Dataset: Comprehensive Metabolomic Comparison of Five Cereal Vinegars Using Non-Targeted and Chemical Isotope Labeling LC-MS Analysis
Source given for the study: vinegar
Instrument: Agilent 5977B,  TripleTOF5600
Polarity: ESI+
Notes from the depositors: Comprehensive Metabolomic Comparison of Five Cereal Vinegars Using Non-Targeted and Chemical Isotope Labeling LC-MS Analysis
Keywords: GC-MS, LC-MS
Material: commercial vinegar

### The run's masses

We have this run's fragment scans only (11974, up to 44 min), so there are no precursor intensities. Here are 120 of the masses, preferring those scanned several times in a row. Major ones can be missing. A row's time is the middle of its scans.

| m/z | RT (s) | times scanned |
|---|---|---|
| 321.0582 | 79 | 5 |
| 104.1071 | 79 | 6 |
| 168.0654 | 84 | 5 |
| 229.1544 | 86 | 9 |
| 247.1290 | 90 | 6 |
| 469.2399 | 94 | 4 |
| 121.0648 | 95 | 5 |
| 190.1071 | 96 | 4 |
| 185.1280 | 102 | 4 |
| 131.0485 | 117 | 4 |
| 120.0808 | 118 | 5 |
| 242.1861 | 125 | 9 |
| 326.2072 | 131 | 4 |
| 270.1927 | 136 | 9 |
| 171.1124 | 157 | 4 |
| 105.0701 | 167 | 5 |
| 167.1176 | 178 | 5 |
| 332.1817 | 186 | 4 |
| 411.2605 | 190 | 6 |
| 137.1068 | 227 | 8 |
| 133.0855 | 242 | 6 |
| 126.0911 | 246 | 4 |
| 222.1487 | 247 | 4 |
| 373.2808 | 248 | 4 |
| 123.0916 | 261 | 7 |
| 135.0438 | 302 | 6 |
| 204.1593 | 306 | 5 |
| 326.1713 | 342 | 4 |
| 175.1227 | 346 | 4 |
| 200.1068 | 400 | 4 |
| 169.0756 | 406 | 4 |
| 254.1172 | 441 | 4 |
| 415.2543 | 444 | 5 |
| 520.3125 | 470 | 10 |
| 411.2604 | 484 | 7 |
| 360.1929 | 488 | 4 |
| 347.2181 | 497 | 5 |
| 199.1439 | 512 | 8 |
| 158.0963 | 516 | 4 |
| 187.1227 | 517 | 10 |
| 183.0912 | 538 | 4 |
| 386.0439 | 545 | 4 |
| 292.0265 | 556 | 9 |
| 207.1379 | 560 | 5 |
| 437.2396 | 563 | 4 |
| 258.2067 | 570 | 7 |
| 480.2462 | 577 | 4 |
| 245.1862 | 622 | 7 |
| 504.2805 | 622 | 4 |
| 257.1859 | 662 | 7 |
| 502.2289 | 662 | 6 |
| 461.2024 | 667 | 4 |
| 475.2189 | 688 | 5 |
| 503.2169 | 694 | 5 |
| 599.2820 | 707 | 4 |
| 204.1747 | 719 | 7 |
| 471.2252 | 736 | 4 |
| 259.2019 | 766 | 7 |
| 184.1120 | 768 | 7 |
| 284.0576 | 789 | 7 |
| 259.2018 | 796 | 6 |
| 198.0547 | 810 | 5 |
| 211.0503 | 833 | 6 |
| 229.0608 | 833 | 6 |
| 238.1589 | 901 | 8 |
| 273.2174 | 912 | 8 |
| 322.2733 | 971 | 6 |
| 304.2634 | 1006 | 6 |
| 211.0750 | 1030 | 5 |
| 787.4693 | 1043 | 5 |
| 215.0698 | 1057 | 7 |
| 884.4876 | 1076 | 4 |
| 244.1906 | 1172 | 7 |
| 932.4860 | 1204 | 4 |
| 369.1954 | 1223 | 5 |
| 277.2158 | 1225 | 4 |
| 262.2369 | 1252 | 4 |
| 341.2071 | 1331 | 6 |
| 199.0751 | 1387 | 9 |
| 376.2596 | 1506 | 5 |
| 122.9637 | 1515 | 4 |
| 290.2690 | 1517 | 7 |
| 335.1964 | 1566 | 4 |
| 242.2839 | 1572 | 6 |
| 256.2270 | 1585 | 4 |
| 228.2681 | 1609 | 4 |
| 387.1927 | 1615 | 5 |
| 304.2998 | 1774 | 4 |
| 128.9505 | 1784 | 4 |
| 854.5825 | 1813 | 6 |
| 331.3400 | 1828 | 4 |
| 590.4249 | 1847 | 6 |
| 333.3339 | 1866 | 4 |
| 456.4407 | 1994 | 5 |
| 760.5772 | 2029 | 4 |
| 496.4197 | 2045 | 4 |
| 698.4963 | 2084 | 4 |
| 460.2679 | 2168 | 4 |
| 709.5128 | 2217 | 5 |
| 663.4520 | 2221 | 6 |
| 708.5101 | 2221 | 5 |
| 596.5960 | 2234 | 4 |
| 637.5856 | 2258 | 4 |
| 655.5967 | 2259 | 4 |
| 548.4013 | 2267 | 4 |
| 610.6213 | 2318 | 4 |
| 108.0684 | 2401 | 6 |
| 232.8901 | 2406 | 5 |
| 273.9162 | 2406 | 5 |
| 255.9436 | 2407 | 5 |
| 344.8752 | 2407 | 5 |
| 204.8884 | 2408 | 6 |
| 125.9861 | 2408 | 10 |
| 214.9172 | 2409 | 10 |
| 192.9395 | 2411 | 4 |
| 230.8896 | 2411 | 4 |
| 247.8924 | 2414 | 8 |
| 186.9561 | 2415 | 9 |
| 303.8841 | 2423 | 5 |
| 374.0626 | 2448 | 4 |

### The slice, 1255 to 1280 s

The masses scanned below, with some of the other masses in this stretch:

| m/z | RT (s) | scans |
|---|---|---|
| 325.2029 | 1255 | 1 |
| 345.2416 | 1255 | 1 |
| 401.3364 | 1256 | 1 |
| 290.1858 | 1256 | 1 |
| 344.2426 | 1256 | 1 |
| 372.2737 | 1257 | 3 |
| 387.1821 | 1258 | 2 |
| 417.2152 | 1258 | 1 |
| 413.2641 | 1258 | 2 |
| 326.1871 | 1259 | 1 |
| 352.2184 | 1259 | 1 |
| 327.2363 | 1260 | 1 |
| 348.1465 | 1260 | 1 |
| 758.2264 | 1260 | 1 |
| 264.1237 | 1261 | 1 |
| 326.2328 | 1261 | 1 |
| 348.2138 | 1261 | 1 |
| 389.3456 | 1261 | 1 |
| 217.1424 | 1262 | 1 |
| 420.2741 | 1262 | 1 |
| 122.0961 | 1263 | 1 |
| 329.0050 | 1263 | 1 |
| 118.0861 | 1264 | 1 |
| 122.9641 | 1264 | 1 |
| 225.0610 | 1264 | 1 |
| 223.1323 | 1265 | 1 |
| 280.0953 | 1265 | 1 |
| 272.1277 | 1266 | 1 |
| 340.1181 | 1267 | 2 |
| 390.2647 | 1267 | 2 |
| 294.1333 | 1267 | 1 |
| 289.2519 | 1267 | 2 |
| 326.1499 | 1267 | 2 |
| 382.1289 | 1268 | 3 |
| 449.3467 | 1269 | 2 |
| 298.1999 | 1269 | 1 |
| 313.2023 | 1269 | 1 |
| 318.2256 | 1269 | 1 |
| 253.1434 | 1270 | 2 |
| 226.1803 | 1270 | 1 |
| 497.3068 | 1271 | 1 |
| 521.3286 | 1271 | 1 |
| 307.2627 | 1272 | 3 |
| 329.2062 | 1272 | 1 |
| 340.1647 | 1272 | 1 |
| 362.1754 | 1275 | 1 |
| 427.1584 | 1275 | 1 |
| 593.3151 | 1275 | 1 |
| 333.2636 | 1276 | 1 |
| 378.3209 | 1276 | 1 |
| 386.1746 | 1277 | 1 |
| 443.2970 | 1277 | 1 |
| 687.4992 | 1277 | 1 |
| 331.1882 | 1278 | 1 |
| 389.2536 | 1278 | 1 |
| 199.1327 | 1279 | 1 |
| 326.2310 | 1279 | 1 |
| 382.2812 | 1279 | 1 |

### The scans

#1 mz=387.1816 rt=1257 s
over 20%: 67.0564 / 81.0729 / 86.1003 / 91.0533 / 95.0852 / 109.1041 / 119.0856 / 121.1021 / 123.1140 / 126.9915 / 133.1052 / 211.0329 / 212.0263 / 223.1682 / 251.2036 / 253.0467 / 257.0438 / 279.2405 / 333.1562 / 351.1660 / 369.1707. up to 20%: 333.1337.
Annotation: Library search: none. Formula: undetermined. Precursor loses H2O to 369.1707. Fragments with one fitting formula: 121.1021 C9H13+, 119.0856 C9H11+, 95.0852 C7H11+.

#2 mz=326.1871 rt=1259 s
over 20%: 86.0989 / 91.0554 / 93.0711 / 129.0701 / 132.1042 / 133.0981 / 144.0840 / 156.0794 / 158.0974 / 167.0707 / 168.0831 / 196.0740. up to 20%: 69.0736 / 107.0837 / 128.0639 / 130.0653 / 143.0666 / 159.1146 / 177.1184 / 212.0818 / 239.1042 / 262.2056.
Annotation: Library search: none. Formula: undetermined. Fragments with one fitting formula: 158.0974 C11H12N+, 130.0653 C9H8N+, 129.0701 C10H9+, 93.0711 C7H9+, 91.0554 C7H7+.

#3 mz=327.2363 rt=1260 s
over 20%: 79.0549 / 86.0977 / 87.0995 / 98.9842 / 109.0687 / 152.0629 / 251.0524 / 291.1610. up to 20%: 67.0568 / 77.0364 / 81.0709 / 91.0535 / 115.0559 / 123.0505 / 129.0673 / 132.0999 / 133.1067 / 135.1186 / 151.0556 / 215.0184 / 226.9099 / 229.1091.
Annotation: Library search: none. Formula: undetermined. Fragments with one fitting formula: 86.0977 C5H12N+, 81.0709 C6H9+, 79.0549 C6H7+.

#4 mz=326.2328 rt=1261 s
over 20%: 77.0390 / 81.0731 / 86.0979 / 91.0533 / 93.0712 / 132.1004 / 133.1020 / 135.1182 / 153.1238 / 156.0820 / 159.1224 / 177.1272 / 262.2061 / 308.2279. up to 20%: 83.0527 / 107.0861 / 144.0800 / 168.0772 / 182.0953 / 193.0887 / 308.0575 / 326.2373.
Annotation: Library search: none. Formula: undetermined. Fragments with one fitting formula: 135.1182 C10H15+, 133.1020 C10H13+, 107.0861 C8H11+, 77.0390 C6H5+.

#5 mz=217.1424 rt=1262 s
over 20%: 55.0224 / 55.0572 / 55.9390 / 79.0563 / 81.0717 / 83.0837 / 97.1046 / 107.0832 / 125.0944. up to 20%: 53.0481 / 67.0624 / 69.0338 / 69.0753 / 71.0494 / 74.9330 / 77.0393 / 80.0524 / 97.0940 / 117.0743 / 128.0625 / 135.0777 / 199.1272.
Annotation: Ion C11H21O4+, likely [M+H]+ of C11H20O4; structure open. Much of the strong signal is not assigned to this ion.

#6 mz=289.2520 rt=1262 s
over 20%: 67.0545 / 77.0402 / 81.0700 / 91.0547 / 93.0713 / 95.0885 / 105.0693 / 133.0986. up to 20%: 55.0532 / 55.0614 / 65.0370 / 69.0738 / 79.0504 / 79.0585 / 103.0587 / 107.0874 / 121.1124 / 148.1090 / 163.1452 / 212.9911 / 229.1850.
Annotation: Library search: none. Formula: undetermined. Fragments with one fitting formula: 91.0547 C7H7+, 81.0700 C6H9+, 67.0545 C5H7+, 55.0532 C4H7+.

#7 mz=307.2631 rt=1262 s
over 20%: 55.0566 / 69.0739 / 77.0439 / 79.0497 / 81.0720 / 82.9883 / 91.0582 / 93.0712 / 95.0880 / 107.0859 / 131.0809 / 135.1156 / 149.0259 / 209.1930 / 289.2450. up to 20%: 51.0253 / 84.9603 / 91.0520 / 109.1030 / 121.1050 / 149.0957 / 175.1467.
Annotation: The ion is C20H35O2+. Much of the strong signal is not assigned to this ion.

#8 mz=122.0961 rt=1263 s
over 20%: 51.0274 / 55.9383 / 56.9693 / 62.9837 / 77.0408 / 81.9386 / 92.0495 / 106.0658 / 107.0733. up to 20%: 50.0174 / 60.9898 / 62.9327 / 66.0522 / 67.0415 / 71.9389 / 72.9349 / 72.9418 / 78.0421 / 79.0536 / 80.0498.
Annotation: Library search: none. Formula: undetermined. Precursor loses C3H6 to 80.0498. Fragments with one fitting formula: 106.0658 C7H8N+, 92.0495 C6H6N+, 80.0498 C5H6N+.

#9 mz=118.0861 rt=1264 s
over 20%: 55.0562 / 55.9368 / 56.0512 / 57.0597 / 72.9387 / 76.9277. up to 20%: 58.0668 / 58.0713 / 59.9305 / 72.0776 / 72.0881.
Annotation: The ion is C5H12NO2+. Much of the strong signal is not assigned to this ion.

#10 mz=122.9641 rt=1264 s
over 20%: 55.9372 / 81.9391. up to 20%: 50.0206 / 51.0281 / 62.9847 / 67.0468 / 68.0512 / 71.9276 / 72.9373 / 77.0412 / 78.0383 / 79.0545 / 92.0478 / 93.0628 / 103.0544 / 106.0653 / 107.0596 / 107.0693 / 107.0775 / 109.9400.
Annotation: Reads as inorganic or metal-containing ion. (p = 0.80)

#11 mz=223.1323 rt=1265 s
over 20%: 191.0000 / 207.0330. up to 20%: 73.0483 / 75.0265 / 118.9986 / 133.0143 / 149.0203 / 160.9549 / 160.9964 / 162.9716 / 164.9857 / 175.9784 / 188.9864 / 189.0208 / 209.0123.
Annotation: Ion formula probably C13H19O3+. The call may need more than this one scan. Much of the strong signal is not assigned to this ion.

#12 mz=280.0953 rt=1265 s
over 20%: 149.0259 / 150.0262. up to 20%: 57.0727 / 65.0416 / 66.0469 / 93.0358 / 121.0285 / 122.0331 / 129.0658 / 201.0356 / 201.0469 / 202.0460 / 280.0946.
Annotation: Ion formula probably C15H15NNaO3+. Another ion of the same compound would help confirm this.

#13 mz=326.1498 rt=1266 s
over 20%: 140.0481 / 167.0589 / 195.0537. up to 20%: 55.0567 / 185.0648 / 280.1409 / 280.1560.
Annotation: Ion C18H20N3O3+, likely [M+H]+ of C18H19N3O3; structure open. (p = 0.99).
Fragment ions:
- m/z 140.0481 C7H8O3+•
- m/z 167.0589 C8H9NO3+•

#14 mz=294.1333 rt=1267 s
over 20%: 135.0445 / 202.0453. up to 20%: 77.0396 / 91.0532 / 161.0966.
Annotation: The ion is C15H20NO5+. (p = 1.00).
Fragment ions:
- m/z 77.0396 C6H5+
- m/z 135.0445 C8H7O2+
- m/z 161.0966 C11H13O+

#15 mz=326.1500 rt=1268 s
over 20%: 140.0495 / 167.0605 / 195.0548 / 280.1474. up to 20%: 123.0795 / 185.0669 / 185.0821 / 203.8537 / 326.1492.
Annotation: Ion C18H20N3O3+, likely [M+H]+ of C18H19N3O3; structure open. (p = 1.00).
Fragment ions:
- m/z 140.0495 C10H6N+
- m/z 167.0605 C11H7N2+
- m/z 195.0548 C12H7N2O+
- m/z 326.1492 precursor

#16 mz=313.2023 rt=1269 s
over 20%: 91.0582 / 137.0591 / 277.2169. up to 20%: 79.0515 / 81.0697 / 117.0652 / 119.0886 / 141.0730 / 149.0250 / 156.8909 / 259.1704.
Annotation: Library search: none. Formula: undetermined. Precursor loses 3 H2O to 259.1704. Fragments with one fitting formula: 81.0697 C6H9+.

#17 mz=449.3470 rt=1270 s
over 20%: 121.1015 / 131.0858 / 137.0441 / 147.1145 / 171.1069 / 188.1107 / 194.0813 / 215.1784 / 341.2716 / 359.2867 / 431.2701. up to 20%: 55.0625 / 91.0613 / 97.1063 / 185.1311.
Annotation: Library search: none. Formula: undetermined. Fragments with one fitting formula: 131.0858 C10H11+, 121.1015 C9H13+.

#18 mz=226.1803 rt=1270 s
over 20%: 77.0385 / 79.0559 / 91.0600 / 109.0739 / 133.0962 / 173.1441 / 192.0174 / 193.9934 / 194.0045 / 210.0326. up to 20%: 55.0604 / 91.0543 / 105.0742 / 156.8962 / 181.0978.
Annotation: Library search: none. Formula: undetermined.

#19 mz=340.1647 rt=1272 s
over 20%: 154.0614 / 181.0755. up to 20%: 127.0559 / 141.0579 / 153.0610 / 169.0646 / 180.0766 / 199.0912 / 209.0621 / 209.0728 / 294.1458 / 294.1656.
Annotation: Ion C19H22N3O3+, likely [M+H]+ of C19H21N3O3; structure open. (p = 0.97).
Fragment ions:
- m/z 154.0614 C6H8N3O2+
- m/z 180.0766 C8H10N3O2+
- m/z 181.0755 C12H9N2+
Chance of each structure for C19H21N3O3 [M+H]+:
- Cc1nc(C(=O)NC(CC(C)C)C(=O)O)cc2c1[nH]c1ccccc12, p=7%
- CCC(C)C(NC(=O)c1cc2c([nH]c3ccccc32)c(C)n1)C(=O)O, p=7%
- something else, p=86%

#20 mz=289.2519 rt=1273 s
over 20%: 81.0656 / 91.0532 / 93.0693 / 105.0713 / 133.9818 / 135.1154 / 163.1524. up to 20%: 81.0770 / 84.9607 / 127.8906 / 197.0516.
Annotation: Ion C20H33O+, likely [M+H]+ of C20H32O; structure open. (p = 0.92).
Fragment ions:
- m/z 91.0532 C7H7+
- m/z 93.0693 C7H9+
Chance of each structure for C20H34O2 [M+H-H2O]+:
- mestanolone m, CC12CCC(O)CC1CCC1C2CCC2(C)C1CCC2(C)O, p=15%
- something else, p=85%

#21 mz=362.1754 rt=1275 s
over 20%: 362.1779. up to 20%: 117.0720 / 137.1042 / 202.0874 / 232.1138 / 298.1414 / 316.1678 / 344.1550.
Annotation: Ion formula probably C23H24NO3+.

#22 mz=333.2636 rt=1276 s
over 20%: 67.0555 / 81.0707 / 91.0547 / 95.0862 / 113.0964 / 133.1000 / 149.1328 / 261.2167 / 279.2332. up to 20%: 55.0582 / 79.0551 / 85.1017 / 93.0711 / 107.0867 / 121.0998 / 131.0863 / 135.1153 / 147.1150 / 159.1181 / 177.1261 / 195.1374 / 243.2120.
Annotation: Ion C18H37O5+, likely [M+H]+ of C18H36O5; structure open. (p = 0.97). Likely class: Fatty Acyls.
Fragment ions:
- m/z 79.0551 C6H7+
- m/z 81.0707 C6H9+
- m/z 85.1017 C6H13+
- m/z 91.0547 C7H7+
- m/z 93.0711 C7H9+
- m/z 95.0862 C7H11+
- m/z 107.0867 C8H11+
- m/z 113.0964 C7H13O+
- m/z 131.0863 C10H11+
- m/z 149.1328 C11H17+
- m/z 159.1181 C12H15+
- m/z 243.2120 C18H27+
- m/z 279.2332 C18H31O2+ loss of 3 H2O
Chance of each structure for C18H36O5 [M+H]+:
- CCCCCC(O)C(O)CC(O)CCCCCCCCC(=O)O (in silico), p=5%
- 9,10,13-trihydroxystearic acid, CCCCCC(O)CCC(O)C(O)CCCCCCCC(=O)O, p=4%
- 9,12,13-trihydroxyoctadecanoic acid, CCCCCC(O)C(O)CCC(O)CCCCCCCC(=O)O (in silico), p=3%
- something else, p=88%

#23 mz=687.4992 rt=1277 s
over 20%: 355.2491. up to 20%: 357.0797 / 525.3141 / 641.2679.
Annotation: Ion C36H72NaO10+, likely [2M+Na]+ of C18H36O5; structure open. (p = 0.91). Likely class: Fatty Acyls. Another ion of the same compound would help confirm this.
Fragment ions:
- m/z 355.2491 C20H35O5+

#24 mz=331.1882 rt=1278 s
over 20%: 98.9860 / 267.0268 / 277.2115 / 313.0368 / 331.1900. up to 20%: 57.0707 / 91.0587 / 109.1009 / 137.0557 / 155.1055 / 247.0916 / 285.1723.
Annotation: Ion formula probably C18H28NaO4+.

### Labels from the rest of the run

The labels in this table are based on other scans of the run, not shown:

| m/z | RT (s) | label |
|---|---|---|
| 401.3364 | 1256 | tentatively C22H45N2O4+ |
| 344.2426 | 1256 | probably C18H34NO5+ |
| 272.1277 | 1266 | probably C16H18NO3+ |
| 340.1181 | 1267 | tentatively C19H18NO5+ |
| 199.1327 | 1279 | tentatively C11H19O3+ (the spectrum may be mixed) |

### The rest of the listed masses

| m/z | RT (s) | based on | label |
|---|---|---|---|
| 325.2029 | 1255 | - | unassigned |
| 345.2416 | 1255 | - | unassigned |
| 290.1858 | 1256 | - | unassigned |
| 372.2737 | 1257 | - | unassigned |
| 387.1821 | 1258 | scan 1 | unassigned |
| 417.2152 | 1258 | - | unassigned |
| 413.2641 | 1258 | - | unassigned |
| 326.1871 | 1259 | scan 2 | unassigned |
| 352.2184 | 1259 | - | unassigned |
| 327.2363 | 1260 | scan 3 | unassigned |
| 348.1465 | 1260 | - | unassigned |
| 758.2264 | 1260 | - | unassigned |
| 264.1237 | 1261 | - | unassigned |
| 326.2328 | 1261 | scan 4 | unassigned |
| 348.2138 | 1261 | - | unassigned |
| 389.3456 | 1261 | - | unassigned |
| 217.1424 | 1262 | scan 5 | probably C11H20O4 [M+H]+ (the spectrum may be mixed) |
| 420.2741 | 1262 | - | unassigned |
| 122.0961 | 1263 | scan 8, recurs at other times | unassigned (perhaps background, or a peak's tail) |
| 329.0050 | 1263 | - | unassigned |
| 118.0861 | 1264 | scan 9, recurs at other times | probably C5H12NO2+ (the spectrum may be mixed) (perhaps background, or a peak's tail) |
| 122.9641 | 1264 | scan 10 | probably an inorganic or metal-containing ion |
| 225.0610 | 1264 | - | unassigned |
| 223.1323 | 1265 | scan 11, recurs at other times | tentatively C13H19O3+ (the spectrum may be mixed) (perhaps background, or a peak's tail) |
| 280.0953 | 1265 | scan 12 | tentatively C15H15NNaO3+ |
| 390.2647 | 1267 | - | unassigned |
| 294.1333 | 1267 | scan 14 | C15H20NO5+ |
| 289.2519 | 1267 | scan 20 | probably C20H32O [M+H]+ |
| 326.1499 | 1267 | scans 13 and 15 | probably C18H19N3O3 [M+H]+ |
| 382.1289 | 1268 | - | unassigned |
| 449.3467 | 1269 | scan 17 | unassigned |
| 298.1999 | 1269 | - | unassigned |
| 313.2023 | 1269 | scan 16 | unassigned |
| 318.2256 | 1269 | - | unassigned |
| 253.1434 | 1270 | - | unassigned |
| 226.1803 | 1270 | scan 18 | unassigned |
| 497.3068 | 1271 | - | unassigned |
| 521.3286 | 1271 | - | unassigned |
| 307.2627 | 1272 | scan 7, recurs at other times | probably C20H35O2+ (the spectrum may be mixed) (perhaps background, or a peak's tail) |
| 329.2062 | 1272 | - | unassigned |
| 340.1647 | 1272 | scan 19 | probably C19H21N3O3 [M+H]+ |
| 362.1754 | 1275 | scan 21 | tentatively C23H24NO3+ |
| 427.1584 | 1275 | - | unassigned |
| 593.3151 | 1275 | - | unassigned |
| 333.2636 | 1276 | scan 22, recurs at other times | probably C18H36O5 [M+H]+ (perhaps background, or a peak's tail) |
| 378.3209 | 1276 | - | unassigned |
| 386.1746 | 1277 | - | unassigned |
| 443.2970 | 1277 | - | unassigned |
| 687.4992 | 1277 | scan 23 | probably C18H36O5 [2M+Na]+ |
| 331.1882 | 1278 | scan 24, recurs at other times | tentatively C18H28NaO4+ (perhaps background, or a peak's tail) |
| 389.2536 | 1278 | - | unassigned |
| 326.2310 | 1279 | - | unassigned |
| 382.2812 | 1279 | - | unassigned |